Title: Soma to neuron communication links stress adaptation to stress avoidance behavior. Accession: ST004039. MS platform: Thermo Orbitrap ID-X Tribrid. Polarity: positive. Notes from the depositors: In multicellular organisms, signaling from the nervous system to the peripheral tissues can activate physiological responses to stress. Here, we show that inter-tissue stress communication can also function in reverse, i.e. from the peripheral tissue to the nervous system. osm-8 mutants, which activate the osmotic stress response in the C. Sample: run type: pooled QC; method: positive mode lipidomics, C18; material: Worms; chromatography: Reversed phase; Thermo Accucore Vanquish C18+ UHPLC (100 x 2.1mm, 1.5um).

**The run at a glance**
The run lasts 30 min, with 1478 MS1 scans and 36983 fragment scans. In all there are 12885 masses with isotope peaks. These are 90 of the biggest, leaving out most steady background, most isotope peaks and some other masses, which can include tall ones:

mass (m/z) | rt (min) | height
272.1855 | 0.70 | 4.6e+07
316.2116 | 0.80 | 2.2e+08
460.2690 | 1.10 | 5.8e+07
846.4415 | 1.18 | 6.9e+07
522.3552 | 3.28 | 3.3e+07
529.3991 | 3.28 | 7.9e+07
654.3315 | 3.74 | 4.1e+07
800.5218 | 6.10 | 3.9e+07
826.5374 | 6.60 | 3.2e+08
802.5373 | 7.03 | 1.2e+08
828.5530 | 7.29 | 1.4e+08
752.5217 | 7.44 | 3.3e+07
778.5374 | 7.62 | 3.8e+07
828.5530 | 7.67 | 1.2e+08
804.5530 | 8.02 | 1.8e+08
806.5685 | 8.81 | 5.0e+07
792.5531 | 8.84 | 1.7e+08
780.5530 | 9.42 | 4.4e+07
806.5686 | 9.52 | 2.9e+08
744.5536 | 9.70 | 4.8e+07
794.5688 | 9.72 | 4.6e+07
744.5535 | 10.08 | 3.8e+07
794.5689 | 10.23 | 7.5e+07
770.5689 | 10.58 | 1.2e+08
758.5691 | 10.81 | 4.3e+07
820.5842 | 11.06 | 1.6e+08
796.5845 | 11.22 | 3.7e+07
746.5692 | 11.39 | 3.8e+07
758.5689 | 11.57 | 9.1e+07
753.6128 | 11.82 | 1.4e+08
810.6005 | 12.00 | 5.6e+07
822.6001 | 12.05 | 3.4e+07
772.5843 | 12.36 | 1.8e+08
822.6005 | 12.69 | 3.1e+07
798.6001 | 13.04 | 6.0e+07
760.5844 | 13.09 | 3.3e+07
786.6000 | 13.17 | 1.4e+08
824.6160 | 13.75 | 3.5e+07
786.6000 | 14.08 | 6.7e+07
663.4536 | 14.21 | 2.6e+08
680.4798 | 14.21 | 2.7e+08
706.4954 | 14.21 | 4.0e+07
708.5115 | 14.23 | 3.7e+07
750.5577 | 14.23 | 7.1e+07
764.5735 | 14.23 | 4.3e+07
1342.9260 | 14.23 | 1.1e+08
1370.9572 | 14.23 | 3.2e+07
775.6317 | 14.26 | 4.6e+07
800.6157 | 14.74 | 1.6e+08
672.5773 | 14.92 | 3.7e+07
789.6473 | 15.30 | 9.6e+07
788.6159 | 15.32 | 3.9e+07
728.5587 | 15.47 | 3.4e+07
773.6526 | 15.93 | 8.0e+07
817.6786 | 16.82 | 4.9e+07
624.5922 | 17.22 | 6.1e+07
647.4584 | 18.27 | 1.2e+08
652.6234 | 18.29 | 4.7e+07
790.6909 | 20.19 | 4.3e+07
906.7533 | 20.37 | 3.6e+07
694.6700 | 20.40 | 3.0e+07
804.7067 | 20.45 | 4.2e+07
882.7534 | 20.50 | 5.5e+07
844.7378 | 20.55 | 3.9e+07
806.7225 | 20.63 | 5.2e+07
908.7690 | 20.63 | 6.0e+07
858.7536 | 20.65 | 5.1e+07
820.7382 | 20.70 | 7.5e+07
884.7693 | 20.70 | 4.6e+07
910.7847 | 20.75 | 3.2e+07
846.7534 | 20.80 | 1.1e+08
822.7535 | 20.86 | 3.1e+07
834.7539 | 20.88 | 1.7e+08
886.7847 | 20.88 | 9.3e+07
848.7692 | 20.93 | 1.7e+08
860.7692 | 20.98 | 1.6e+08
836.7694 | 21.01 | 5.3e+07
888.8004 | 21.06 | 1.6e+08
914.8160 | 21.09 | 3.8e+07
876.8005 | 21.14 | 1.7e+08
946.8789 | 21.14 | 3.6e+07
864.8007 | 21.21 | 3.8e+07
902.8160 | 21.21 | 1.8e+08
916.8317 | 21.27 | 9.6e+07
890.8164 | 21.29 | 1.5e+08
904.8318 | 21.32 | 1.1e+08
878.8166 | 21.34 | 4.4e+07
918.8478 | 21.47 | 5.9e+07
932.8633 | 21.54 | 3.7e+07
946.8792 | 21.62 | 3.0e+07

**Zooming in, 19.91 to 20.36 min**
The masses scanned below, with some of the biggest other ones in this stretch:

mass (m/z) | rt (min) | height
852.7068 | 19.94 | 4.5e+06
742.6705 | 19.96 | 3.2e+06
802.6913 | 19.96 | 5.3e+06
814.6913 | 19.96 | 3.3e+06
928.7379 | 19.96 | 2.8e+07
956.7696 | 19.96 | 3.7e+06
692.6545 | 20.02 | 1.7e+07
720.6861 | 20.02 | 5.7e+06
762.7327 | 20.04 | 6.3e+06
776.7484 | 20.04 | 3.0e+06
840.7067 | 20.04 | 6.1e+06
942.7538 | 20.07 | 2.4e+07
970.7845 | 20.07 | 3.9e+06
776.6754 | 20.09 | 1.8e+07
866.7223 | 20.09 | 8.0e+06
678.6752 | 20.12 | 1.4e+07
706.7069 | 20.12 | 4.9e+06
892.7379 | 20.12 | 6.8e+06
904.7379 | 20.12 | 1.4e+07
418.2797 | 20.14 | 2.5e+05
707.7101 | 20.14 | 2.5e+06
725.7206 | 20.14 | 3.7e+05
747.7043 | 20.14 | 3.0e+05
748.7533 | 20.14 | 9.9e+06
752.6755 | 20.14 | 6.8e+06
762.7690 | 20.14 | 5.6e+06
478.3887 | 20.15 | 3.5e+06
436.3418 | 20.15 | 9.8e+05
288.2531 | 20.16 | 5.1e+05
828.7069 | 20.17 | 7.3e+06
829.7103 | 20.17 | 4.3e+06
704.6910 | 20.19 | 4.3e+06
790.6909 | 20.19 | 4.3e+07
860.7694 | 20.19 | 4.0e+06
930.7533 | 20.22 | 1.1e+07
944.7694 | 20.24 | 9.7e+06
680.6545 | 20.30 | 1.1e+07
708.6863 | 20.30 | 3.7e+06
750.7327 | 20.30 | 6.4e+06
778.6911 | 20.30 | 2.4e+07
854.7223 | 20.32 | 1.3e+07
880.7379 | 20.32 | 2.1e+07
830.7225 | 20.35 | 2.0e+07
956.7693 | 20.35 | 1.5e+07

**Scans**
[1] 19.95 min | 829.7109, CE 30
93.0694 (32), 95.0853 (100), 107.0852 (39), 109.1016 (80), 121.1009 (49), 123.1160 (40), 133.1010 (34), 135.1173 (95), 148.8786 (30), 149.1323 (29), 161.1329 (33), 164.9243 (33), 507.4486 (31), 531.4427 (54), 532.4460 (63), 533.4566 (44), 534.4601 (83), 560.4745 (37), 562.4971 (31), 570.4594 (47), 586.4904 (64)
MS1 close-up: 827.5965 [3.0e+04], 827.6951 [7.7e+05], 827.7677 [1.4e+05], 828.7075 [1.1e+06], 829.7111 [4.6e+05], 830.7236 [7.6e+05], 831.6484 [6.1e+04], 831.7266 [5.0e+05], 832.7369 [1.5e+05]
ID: Tentative composition C52H94NO6+.

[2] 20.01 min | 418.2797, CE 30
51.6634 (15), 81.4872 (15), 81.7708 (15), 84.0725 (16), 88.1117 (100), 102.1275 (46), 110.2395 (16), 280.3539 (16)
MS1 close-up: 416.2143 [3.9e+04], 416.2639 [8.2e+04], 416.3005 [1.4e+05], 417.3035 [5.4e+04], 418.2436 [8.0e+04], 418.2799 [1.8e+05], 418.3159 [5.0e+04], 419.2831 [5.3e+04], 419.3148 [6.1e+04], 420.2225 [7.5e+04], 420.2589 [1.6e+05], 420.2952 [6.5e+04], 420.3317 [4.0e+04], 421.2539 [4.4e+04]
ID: Tentative composition C21H40NO7+. This scan alone may not settle the call. Confidence 0.83.
Annotated peaks: 88.1117 C5H14N+ | 102.1275 C6H16N+

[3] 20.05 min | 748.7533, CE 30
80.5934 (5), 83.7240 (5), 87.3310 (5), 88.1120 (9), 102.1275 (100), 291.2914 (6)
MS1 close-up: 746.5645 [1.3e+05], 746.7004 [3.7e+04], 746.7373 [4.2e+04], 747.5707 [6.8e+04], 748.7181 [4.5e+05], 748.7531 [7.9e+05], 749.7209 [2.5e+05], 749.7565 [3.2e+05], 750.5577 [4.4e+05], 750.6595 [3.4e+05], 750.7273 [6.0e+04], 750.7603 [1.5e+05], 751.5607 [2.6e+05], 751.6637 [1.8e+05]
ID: Tentative composition C49H98NO3+. This scan alone may not settle the call. Confidence 0.71.
Annotated peaks: 88.1120 C5H14N+ | 102.1275 C6H16N+

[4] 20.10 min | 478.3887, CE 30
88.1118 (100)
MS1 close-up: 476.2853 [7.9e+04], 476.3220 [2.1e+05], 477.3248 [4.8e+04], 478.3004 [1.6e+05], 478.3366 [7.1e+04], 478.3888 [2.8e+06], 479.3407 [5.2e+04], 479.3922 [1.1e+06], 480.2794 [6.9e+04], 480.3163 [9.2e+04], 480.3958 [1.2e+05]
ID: Ion formula C29H52NO4+; adduct and structure open. Confidence 0.97.
Annotated peaks: 88.1118 C5H14N+

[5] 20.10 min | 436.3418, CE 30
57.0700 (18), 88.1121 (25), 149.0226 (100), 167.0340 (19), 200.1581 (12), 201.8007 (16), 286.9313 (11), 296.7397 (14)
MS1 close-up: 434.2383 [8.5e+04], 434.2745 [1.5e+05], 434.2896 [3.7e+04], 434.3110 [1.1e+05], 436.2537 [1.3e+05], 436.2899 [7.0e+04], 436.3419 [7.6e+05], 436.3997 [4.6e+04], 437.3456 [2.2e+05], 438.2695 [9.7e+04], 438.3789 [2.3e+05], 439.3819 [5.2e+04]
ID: Ion formula C26H46NO4+; adduct and structure open. Confidence 1.00.
Annotated peaks: 57.0700 C4H9+ | 149.0226 C8H5O3+ | 167.0340 C8H7O4+

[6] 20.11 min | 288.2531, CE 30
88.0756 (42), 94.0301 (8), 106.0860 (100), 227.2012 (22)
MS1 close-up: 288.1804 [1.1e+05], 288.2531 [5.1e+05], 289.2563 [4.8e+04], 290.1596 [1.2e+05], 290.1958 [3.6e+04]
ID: [M+H]+ of C16H33NO3: Lauryl diethanolamide, CCCCCCCCCCCC(=O)N(CCO)CCO, or an isomer much like it. Confidence 0.99. Class: Fatty Acyls.
Annotated peaks: 88.0756 C4H10NO+ | 106.0860 C4H12NO2+ loss of C12H22O
Chance of each structure for C16H33NO3 [M+H]+: Lauryl diethanolamide, CCCCCCCCCCCC(=O)N(CCO)CCO, p=16% | something else, p=84%

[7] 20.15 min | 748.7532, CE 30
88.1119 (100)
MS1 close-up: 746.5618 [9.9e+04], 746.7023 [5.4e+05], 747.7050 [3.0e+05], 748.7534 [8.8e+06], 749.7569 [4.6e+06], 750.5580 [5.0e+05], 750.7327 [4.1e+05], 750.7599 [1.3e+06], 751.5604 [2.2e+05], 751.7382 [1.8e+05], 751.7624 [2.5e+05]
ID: Tentative composition C49H98NO3+. This scan alone may not settle the call. Confidence 0.71.
Annotated peaks: 88.1119 C5H14N+

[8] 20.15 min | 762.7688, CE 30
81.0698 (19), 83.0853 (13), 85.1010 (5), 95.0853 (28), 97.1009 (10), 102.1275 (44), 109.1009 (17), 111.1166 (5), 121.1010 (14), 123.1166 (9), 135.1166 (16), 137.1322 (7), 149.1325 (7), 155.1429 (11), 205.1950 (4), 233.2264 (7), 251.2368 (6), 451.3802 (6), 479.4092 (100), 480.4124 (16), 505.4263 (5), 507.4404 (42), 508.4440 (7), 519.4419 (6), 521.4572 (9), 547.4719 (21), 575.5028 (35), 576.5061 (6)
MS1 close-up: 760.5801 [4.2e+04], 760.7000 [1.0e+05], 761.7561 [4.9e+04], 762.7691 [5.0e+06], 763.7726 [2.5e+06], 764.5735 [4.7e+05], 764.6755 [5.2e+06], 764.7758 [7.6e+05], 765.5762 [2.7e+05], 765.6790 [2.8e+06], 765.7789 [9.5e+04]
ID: Tentative composition C50H100NO3+. This scan alone may not settle the call. Much of the strong signal is not assigned to this ion.

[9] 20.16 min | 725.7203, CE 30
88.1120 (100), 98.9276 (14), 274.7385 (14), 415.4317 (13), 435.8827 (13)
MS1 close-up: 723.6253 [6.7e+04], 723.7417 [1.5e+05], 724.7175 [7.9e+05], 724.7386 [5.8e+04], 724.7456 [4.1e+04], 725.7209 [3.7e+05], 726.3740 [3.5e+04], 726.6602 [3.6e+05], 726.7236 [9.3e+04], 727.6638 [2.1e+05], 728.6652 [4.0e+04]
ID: Tentative composition C46H94NO4+. What was isolated is the M+1 isotope of that ion. Confidence 0.89.

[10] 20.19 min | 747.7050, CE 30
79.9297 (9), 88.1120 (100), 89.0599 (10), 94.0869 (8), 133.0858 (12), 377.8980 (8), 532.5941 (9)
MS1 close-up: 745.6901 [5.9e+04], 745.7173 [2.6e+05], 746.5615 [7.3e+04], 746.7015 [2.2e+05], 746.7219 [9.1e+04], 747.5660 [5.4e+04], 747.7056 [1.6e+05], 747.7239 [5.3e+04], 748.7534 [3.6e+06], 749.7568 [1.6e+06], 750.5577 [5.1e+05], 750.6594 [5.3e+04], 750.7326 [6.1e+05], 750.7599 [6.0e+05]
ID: Fragments with one fitting formula: 133.0858 C6H13O3+, 89.0599 C4H9O2+, 88.1120 C5H14N+.

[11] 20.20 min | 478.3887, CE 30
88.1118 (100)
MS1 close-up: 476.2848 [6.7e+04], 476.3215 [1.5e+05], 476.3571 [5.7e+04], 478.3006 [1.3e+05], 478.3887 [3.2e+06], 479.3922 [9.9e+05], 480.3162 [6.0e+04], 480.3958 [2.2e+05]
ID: Ion formula C29H52NO4+; adduct and structure open. Confidence 0.93.
Annotated peaks: 88.1118 C5H14N+

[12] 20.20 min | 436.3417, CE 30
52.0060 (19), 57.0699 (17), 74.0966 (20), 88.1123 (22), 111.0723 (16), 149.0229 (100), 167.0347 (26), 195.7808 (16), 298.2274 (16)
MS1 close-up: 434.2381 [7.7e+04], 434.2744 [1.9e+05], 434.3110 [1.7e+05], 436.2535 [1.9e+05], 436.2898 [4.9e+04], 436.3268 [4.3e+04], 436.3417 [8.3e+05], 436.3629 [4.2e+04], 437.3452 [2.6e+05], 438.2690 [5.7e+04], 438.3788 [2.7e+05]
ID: Ion formula C26H46NO4+; adduct and structure open. Confidence 1.00.
Annotated peaks: 57.0699 C4H9+ | 149.0229 C8H5O3+

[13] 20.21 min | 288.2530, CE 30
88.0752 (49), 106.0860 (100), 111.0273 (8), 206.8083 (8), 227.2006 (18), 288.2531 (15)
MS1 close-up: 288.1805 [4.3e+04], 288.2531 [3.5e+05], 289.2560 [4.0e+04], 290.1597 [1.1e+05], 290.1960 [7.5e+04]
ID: [M+H]+ of C16H33NO3: Lauryl diethanolamide, CCCCCCCCCCCC(=O)N(CCO)CCO, or an isomer much like it. Confidence 0.99.
Annotated peaks: 88.0752 C4H10NO+ | 106.0860 C4H12NO2+ loss of C12H22O | 227.2006 C14H27O2+ loss of C2H7NO | 288.2531 precursor
Chance of each structure for C16H33NO3 [M+H]+: Lauryl diethanolamide, CCCCCCCCCCCC(=O)N(CCO)CCO, p=16% | something else, p=84%

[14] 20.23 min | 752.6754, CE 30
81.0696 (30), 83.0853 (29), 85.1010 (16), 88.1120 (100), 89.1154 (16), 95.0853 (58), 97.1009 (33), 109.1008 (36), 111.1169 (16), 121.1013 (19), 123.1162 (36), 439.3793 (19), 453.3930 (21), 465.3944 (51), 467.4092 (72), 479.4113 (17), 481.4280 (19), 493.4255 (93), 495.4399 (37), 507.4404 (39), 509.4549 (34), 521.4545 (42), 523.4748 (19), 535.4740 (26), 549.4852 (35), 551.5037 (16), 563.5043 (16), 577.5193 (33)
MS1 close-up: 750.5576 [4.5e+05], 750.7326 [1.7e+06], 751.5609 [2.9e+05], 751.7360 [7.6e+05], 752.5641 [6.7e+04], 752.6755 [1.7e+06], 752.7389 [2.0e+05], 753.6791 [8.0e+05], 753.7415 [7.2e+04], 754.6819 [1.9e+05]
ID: Ion formula C46H90NO6+; adduct and structure open. Confidence 1.00. Class: Glycerolipids.
Annotated peaks: 81.0696 C6H9+ | 83.0853 C6H11+ | 85.1010 C6H13+ | 95.0853 C7H11+ | 97.1009 C7H13+ | 109.1008 C8H13+ | 111.1169 C8H15+ | 121.1013 C9H13+ | 123.1162 C9H15+ | 453.3930 C28H53O4+ | 467.4092 C29H55O4+ | 493.4255 C31H57O4+ | 495.4399 C31H59O4+ | 507.4404 C32H59O4+ | 509.4549 C32H61O4+ | 521.4545 C33H61O4+ | 549.4852 C35H65O4+ | 551.5037 C35H67O4+ | 577.5193 C37H69O4+ loss of C9H21NO2

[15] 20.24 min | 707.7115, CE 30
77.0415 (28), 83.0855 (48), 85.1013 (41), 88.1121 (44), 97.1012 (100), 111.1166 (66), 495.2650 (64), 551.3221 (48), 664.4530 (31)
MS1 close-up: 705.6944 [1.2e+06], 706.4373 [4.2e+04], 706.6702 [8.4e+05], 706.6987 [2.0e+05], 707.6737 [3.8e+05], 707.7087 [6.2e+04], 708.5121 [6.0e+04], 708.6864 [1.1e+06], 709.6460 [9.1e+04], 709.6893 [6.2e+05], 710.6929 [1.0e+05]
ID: Tentative composition C46H92NO3+. What was isolated is the M+1 isotope of that ion. Confidence 0.57. The spectrum may be mixed.

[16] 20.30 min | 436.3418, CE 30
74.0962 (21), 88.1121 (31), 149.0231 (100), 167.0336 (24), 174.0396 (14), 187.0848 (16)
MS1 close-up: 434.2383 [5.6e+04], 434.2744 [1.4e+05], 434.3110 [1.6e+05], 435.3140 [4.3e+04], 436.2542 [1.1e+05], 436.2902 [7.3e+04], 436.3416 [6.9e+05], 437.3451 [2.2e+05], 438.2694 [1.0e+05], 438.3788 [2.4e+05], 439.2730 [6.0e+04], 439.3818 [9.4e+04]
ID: Ion formula C26H46NO4+; adduct and structure open. Confidence 1.00.
Annotated peaks: 149.0231 C8H5O3+ | 167.0336 C8H7O4+

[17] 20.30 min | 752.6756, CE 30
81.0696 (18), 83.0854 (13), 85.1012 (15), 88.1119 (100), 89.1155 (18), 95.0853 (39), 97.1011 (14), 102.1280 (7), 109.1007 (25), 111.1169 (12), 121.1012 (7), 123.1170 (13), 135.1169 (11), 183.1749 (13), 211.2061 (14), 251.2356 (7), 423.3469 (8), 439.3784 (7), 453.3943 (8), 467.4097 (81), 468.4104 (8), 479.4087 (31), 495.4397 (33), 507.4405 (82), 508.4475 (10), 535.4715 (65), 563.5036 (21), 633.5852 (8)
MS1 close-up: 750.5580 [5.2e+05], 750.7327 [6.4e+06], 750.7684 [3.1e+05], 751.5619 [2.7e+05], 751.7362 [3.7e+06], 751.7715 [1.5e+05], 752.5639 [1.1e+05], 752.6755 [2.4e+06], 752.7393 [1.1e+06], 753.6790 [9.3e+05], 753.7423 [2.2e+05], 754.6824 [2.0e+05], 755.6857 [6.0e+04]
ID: Ion formula C46H90NO6+; adduct and structure open. Confidence 1.00. Class: Glycerolipids.
Annotated peaks: 81.0696 C6H9+ | 83.0854 C6H11+ | 85.1012 C6H13+ | 95.0853 C7H11+ | 97.1011 C7H13+ | 109.1007 C8H13+ | 111.1169 C8H15+ | 121.1012 C9H13+ | 123.1170 C9H15+ | 135.1169 C10H15+ | 183.1749 C12H23O+ | 211.2061 C14H27O+ | 251.2356 C17H31O+ | 423.3469 C26H47O4+ | 439.3784 C27H51O4+ | 467.4097 C29H55O4+ | 479.4087 C30H55O4+ | 495.4397 C31H59O4+ | 507.4405 C32H59O4+ | 535.4715 C34H63O4+ | 563.5036 C36H67O4+ loss of C10H23NO2

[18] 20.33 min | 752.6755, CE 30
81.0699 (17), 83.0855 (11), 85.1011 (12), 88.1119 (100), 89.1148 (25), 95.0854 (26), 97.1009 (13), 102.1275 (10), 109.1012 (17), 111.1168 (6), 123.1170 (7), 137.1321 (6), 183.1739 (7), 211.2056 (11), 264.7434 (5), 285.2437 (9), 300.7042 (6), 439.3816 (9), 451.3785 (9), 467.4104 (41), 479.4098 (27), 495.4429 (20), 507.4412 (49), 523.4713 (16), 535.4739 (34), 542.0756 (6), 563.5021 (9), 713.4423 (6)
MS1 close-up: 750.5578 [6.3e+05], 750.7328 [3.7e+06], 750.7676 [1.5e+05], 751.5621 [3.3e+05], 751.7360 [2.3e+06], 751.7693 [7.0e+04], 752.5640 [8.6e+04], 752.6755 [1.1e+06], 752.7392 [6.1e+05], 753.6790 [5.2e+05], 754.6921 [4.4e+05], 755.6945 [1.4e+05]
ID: Ion formula C46H90NO6+; adduct and structure open. Confidence 1.00.
Annotated peaks: 81.0699 C6H9+ | 83.0855 C6H11+ | 85.1011 C6H13+ | 95.0854 C7H11+ | 97.1009 C7H13+ | 109.1012 C8H13+ | 111.1168 C8H15+ | 123.1170 C9H15+ | 137.1321 C10H17+ | 183.1739 C12H23O+ | 211.2056 C14H27O+ | 451.3785 C28H51O4+ | 479.4098 C30H55O4+ | 507.4412 C32H59O4+ | 523.4713 C33H63O4+ | 563.5021 C36H67O4+ loss of C10H23NO2

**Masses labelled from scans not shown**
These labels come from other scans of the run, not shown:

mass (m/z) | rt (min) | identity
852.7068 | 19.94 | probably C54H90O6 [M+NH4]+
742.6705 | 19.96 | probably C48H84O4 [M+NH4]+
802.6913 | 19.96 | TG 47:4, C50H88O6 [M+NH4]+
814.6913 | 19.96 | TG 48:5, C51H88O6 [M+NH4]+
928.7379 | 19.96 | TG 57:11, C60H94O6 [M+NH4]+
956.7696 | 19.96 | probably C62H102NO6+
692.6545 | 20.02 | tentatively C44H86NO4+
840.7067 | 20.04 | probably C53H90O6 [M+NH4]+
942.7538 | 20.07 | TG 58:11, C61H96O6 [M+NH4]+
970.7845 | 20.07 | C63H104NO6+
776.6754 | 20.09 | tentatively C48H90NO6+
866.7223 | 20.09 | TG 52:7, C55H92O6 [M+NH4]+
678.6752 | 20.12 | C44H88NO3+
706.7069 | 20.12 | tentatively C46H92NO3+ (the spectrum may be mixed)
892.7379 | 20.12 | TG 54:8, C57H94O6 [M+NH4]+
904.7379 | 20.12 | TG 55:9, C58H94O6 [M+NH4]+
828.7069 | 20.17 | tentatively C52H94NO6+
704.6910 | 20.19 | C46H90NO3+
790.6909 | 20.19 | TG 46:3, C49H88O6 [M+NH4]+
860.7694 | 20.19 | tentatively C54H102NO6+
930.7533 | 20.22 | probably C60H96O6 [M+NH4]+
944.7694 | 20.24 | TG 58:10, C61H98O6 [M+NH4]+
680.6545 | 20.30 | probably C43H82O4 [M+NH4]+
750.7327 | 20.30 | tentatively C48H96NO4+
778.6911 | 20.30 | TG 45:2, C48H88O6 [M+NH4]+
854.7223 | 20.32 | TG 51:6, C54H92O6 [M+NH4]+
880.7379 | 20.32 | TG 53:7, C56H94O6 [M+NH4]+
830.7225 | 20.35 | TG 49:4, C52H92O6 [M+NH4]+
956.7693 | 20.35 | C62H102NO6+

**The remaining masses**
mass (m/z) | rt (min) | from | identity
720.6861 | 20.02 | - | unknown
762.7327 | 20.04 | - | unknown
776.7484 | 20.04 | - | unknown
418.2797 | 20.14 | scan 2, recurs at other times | tentatively C21H40NO7+ (perhaps background, or a peak's tail)
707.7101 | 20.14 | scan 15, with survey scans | probably an isotope peak of 706.7069
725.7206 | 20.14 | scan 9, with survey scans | probably an isotope peak of 724.7173
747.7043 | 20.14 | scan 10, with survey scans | probably an isotope peak of 746.7019
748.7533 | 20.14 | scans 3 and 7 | tentatively C49H98NO3+
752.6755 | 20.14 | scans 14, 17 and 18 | C46H90NO6+
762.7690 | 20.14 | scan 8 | tentatively C50H100NO3+ (the spectrum may be mixed)
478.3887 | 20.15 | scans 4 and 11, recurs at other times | C29H52NO4+ (perhaps background, or a peak's tail)
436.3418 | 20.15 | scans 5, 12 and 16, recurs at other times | C26H46NO4+ (perhaps background, or a peak's tail)
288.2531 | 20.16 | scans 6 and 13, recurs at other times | Lauryl diethanolamide or an isomer, C16H33NO3 [M+H]+, usually a lab contaminant (perhaps background, or a peak's tail)
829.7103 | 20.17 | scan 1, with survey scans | probably an isotope peak of 828.7069
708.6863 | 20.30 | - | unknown